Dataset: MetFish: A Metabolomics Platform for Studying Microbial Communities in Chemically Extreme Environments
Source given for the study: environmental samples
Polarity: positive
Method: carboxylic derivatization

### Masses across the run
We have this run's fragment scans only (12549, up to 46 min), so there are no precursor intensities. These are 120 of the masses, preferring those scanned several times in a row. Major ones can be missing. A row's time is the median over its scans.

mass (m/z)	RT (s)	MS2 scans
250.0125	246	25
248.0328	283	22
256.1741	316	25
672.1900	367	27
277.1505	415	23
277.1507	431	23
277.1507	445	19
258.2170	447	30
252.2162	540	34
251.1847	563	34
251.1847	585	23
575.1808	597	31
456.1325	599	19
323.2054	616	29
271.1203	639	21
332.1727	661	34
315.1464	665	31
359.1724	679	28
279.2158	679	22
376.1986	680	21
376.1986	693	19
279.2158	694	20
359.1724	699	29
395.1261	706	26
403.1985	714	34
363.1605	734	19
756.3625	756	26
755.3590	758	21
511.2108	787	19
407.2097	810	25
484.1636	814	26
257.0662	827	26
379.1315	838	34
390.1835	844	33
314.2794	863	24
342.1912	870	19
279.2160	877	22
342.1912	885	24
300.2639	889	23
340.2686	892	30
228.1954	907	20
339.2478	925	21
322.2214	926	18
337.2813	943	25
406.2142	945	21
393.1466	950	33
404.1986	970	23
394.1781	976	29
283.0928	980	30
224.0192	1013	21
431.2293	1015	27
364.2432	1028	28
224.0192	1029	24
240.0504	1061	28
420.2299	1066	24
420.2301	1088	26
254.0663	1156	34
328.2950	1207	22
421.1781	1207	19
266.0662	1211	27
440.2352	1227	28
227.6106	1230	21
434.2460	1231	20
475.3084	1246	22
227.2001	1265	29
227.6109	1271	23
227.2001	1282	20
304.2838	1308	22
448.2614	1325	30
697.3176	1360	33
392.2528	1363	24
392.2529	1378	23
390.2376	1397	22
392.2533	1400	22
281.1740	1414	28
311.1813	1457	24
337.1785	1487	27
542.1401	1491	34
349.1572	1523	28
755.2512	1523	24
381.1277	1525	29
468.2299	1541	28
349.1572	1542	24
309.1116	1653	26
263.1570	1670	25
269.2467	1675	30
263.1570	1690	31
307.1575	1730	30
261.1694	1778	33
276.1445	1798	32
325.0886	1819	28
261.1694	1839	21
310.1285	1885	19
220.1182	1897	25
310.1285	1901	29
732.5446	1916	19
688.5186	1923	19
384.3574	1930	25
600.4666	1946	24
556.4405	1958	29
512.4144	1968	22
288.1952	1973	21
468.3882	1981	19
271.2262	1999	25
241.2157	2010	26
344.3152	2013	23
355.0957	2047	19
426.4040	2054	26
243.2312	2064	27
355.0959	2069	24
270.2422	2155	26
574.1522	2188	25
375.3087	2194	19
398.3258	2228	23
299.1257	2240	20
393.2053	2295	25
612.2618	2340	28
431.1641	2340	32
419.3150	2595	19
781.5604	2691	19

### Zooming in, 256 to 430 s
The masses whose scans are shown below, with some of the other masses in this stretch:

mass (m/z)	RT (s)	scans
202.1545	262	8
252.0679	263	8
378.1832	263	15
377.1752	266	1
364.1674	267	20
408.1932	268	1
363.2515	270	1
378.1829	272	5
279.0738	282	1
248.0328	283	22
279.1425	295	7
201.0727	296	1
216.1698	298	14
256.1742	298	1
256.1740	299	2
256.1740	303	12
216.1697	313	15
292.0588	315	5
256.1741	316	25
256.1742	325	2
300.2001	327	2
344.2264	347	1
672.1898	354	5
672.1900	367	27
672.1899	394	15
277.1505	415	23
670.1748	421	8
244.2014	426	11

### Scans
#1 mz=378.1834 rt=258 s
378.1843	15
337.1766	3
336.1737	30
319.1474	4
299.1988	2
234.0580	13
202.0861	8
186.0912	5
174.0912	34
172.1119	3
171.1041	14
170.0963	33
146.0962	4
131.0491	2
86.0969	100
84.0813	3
Fragment formulas: 336.1737 C17H26N3O2S+, 234.0580 C12H12NO2S+, 202.0861 C12H12NO2+, 174.0912 C11H12NO+, 170.0963 C12H12N+, 86.0969 C5H12N+. C19H28N3O3S+; most likely C19H27N3O3S as [M+H]+. No structure assigned. Estimated probability 0.98.
Ranked candidates for C19H27N3O3S [M+H]+:
CC(=O)NCCCCCNS(=O)(=O)c1cccc2c(N(C)C)cccc12 (in silico), p=0.21
other, p=0.79

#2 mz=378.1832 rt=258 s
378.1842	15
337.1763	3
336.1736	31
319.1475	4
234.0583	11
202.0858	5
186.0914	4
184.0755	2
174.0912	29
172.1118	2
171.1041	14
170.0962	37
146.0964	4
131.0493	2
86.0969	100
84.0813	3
C19H28N3O3S+; most likely C19H27N3O3S as [M+H]+. No structure assigned. Estimated probability 0.98. Likely class: Naphthalenes.
Ranked candidates for C19H27N3O3S [M+H]+:
CC(=O)NCCCCCNS(=O)(=O)c1cccc2c(N(C)C)cccc12 (in silico), p=0.21
other, p=0.79

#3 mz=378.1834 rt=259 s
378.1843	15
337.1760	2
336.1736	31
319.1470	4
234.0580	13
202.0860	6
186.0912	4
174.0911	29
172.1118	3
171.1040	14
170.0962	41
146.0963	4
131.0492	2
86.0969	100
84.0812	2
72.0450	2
C19H28N3O3S+; most likely C19H27N3O3S as [M+H]+. No structure assigned. Estimated probability 0.98.
Ranked candidates for C19H27N3O3S [M+H]+:
CC(=O)NCCCCCNS(=O)(=O)c1cccc2c(N(C)C)cccc12 (in silico), p=0.21
other, p=0.79

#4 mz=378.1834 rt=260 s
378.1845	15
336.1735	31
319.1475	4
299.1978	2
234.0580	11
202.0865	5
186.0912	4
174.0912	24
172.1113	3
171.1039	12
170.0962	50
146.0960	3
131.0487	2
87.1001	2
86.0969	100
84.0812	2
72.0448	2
Assigned product ions: 336.1735 C17H26N3O2S+, 174.0912 C11H12NO+, 170.0962 C12H12N+, 86.0969 C5H12N+. C19H28N3O3S+; most likely C19H27N3O3S as [M+H]+. No structure assigned. Estimated probability 0.98. Likely class: Naphthalenes.
Ranked candidates for C19H27N3O3S [M+H]+:
CC(=O)NCCCCCNS(=O)(=O)c1cccc2c(N(C)C)cccc12 (in silico), p=0.21
other, p=0.79

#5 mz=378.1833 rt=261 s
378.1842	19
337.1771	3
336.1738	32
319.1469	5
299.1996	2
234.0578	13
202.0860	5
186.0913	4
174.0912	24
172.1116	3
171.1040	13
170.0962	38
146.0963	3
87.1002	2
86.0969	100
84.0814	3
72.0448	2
C19H28N3O3S+; most likely C19H27N3O3S as [M+H]+. No structure assigned. Estimated probability 0.98. Likely class: Naphthalenes.
Ranked candidates for C19H27N3O3S [M+H]+:
CC(=O)NCCCCCNS(=O)(=O)c1cccc2c(N(C)C)cccc12 (in silico), p=0.21
other, p=0.79

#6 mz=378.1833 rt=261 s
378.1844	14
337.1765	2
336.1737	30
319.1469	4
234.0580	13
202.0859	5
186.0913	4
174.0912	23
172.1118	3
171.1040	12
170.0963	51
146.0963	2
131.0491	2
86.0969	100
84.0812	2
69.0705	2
Fragments: 336.1737 C17H26N3O2S+, 174.0912 C11H12NO+, 170.0963 C12H12N+, 86.0969 C5H12N+. C19H28N3O3S+; most likely C19H27N3O3S as [M+H]+. No structure assigned. Estimated probability 0.98. Likely class: Naphthalenes.
Ranked candidates for C19H27N3O3S [M+H]+:
CC(=O)NCCCCCNS(=O)(=O)c1cccc2c(N(C)C)cccc12 (in silico), p=0.21
other, p=0.79

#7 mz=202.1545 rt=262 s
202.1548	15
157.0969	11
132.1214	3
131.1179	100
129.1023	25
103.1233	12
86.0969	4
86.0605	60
C9H20N3O2+; most likely C9H19N3O2 as [M+H]+. No structure assigned. Estimated probability 0.75.
Ranked candidates for C9H19N3O2 [M+H]+:
N-[3-(dimethylamino)propyl]-N-(ethylcarbamoyl)formamide, CCNC(=O)N(C=O)CCCN(C)C, p=0.25
other, p=0.75

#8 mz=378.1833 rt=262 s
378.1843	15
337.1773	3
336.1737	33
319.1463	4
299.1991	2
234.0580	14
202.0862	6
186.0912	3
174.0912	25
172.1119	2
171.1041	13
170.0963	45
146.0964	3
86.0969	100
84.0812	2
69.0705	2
C19H28N3O3S+; most likely C19H27N3O3S as [M+H]+. No structure assigned. Estimated probability 0.98. Likely class: Naphthalenes.
Ranked candidates for C19H27N3O3S [M+H]+:
CC(=O)NCCCCCNS(=O)(=O)c1cccc2c(N(C)C)cccc12 (in silico), p=0.21
other, p=0.79

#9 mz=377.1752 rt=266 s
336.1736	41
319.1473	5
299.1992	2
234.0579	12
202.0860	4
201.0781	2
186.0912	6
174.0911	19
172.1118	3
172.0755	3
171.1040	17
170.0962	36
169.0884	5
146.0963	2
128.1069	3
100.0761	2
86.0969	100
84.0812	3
Small ions: 170.0962 C12H12N+, 86.0969 C5H12N+.

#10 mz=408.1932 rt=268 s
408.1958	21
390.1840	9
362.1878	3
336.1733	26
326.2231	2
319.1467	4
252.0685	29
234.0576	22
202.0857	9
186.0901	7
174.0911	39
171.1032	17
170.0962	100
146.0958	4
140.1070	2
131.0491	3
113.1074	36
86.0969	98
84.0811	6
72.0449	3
C20H30N3O4S+; most likely C20H29N3O4S as [M+H]+. No structure assigned. Estimated probability 0.93.
Ranked candidates for C20H29N3O4S [M+H]+:
CC(O)C(=O)NCCCCCNS(=O)(=O)c1cccc2c(N(C)C)cccc12 (in silico), p=0.21
other, p=0.79

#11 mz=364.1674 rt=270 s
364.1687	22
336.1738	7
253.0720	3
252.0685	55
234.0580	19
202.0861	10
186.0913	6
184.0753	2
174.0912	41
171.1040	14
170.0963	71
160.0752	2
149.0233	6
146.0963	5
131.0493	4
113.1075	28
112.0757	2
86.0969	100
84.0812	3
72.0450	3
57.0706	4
[M+H]+ of C18H25N3O3S; a weak lead is CN(C)c1cccc2c(S(=O)(=O)NCCCCCC(N)=O)cccc12 or something close to it. Estimated probability 0.51. Likely class: Naphthalenes.

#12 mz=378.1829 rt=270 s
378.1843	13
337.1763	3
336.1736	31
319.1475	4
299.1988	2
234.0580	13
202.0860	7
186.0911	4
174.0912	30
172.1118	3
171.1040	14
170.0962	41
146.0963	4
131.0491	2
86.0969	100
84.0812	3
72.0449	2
C19H28N3O3S+; most likely C19H27N3O3S as [M+H]+. No structure assigned. Estimated probability 0.98. Likely class: Naphthalenes.
Ranked candidates for C19H27N3O3S [M+H]+:
CC(=O)NCCCCCNS(=O)(=O)c1cccc2c(N(C)C)cccc12 (in silico), p=0.21
other, p=0.79

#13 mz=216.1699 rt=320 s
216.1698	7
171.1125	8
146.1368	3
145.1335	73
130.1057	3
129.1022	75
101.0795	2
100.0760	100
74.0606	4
Assigned product ions: 171.1125 C8H15N2O2+, 145.1335 C7H17N2O+, 129.1022 C6H13N2O+, 100.0760 C5H10NO+. Tentative composition C10H22N3O2+. Estimated probability 0.54.

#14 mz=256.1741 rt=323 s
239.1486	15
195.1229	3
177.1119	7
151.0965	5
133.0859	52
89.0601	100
Peaks explained: 239.1486 C10H23O6+, 133.0859 C6H13O3+, 89.0601 C4H9O2+. [M+NH4]+ of C10H22O6: pentaethylene glycol, OCCOCCOCCOCCOCCO. Estimated probability 0.91. Likely class: Organooxygen compounds.
Ranked candidates for C10H22O6 [M+NH4]+:
pentaethylene glycol, OCCOCCOCCOCCOCCO, p=0.91
other, p=0.09

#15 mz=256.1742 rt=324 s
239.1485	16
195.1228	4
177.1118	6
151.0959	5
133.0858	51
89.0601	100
Fragments: 133.0858 C6H13O3+, 89.0601 C4H9O2+. [M+NH4]+ of C10H22O6: pentaethylene glycol, OCCOCCOCCOCCOCCO. Estimated probability 0.91.
Ranked candidates for C10H22O6 [M+NH4]+:
pentaethylene glycol, OCCOCCOCCOCCOCCO, p=0.91
other, p=0.09

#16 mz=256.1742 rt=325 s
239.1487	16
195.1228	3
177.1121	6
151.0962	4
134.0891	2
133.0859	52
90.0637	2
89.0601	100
Peaks explained: 133.0859 C6H13O3+, 89.0601 C4H9O2+. [M+NH4]+ of C10H22O6: pentaethylene glycol, OCCOCCOCCOCCOCCO. Estimated probability 0.91. Likely class: Organooxygen compounds.
Ranked candidates for C10H22O6 [M+NH4]+:
pentaethylene glycol, OCCOCCOCCOCCOCCO, p=0.91
other, p=0.09

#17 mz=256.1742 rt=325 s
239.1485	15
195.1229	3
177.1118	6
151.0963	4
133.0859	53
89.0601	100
Fragment formulas: 239.1485 C10H23O6+, 177.1118 C8H17O4+, 133.0859 C6H13O3+, 89.0601 C4H9O2+. [M+NH4]+ of C10H22O6: pentaethylene glycol, OCCOCCOCCOCCOCCO. Estimated probability 0.91.
Ranked candidates for C10H22O6 [M+NH4]+:
pentaethylene glycol, OCCOCCOCCOCCOCCO, p=0.91
other, p=0.09

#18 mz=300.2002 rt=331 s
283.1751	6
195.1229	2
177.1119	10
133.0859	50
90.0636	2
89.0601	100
Peaks explained: 283.1751 C12H27O7+, 133.0859 C6H13O3+, 89.0601 C4H9O2+. [M+NH4]+ of C12H26O7: Hexaethylene glycol, OCCOCCOCCOCCOCCOCCO. Estimated probability 0.94. Likely class: Organooxygen compounds.
Ranked candidates for C12H26O7 [M+NH4]+:
Hexaethylene glycol, OCCOCCOCCOCCOCCOCCO, p=0.94
other, p=0.06

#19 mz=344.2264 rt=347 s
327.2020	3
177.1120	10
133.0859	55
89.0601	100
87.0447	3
[M+NH4]+ of C14H30O8: heptaethylene glycol, OCCOCCOCCOCCOCCOCCOCCO. Estimated probability 0.96. Likely class: Organooxygen compounds.
Ranked candidates for C14H30O8 [M+NH4]+:
heptaethylene glycol, OCCOCCOCCOCCOCCOCCOCCO, p=0.96
other, p=0.04

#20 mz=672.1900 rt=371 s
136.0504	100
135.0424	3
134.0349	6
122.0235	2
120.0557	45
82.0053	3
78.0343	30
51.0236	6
Formula C25H30FN7O14 ([M+H]+), rings plus double bonds: 14. No structure assigned.

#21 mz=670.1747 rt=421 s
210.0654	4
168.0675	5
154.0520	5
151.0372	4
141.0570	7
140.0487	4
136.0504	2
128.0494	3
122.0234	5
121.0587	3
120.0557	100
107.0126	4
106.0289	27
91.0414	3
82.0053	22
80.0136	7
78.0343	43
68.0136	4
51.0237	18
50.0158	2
Formula only (level 4): C25H28FN7O14, [M+H]+.

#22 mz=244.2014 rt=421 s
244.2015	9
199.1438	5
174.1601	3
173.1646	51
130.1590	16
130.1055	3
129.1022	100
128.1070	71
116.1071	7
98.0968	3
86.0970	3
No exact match. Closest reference: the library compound, CC=C(C)C(=O)NCCCNCCCCNC=O ([M+H]+ 256.2020), shifted by -12.0000 (-C). Likely C12H25N3O2, observed as [M+H]+.

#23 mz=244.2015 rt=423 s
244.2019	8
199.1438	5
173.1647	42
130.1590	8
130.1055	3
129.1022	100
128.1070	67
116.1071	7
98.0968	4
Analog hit: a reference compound | CC=C(C)C(=O)NCCCNCCCCNC=O | [M+H]+ | delta -12.0000 | -C. Formula C12H25N3O2, [M+H]+.

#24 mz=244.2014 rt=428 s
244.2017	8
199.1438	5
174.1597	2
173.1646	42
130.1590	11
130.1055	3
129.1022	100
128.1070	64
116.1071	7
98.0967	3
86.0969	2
Fragment formulas: 173.1646 C9H21N2O+, 129.1022 C6H13N2O+, 128.1070 C7H14NO+, 116.1071 C6H14NO+. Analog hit: a known compound | CC=C(C)C(=O)NCCCNCCCCNC=O | [M+H]+ | delta -12.0000 | -C. Ion C12H26N3O2+, neutral C12H25N3O2.

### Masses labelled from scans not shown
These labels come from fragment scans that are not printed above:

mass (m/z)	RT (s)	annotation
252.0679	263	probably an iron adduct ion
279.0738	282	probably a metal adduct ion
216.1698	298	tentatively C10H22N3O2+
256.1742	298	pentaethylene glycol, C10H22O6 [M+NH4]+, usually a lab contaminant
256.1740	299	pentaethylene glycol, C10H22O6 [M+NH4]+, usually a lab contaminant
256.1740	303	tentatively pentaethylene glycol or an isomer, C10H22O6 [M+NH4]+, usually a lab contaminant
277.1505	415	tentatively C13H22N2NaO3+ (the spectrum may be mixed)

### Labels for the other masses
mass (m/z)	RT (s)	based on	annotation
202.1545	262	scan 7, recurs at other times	probably C9H19N3O2 [M+H]+ (perhaps background, or a peak's tail)
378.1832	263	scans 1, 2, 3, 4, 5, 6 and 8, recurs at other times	probably C19H27N3O3S [M+H]+ (perhaps background, or a peak's tail)
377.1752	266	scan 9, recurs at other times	not assigned (perhaps background, or a peak's tail)
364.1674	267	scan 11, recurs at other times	tentatively CN(C)c1cccc2c(S(=O)(=O)NCCCCCC(N)=O)cccc12 or an isomer, C18H25N3O3S [M+H]+ (perhaps background, or a peak's tail)
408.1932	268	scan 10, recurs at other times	probably C20H29N3O4S [M+H]+ (perhaps background, or a peak's tail)
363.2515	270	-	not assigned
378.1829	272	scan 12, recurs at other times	probably C19H27N3O3S [M+H]+ (perhaps background, or a peak's tail)
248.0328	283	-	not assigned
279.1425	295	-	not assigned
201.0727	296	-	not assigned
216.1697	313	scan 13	tentatively C10H22N3O2+
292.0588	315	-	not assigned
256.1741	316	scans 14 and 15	pentaethylene glycol, C10H22O6 [M+NH4]+, usually a lab contaminant
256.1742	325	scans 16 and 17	pentaethylene glycol, C10H22O6 [M+NH4]+, usually a lab contaminant
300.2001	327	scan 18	Hexaethylene glycol, C12H26O7 [M+NH4]+, usually a lab contaminant
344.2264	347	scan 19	heptaethylene glycol, C14H30O8 [M+NH4]+, usually a lab contaminant
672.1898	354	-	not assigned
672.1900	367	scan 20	probably C25H30FN7O14 [M+H]+
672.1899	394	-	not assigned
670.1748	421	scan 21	probably C25H28FN7O14 [M+H]+
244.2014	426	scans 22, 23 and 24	probably C12H25N3O2 [M+H]+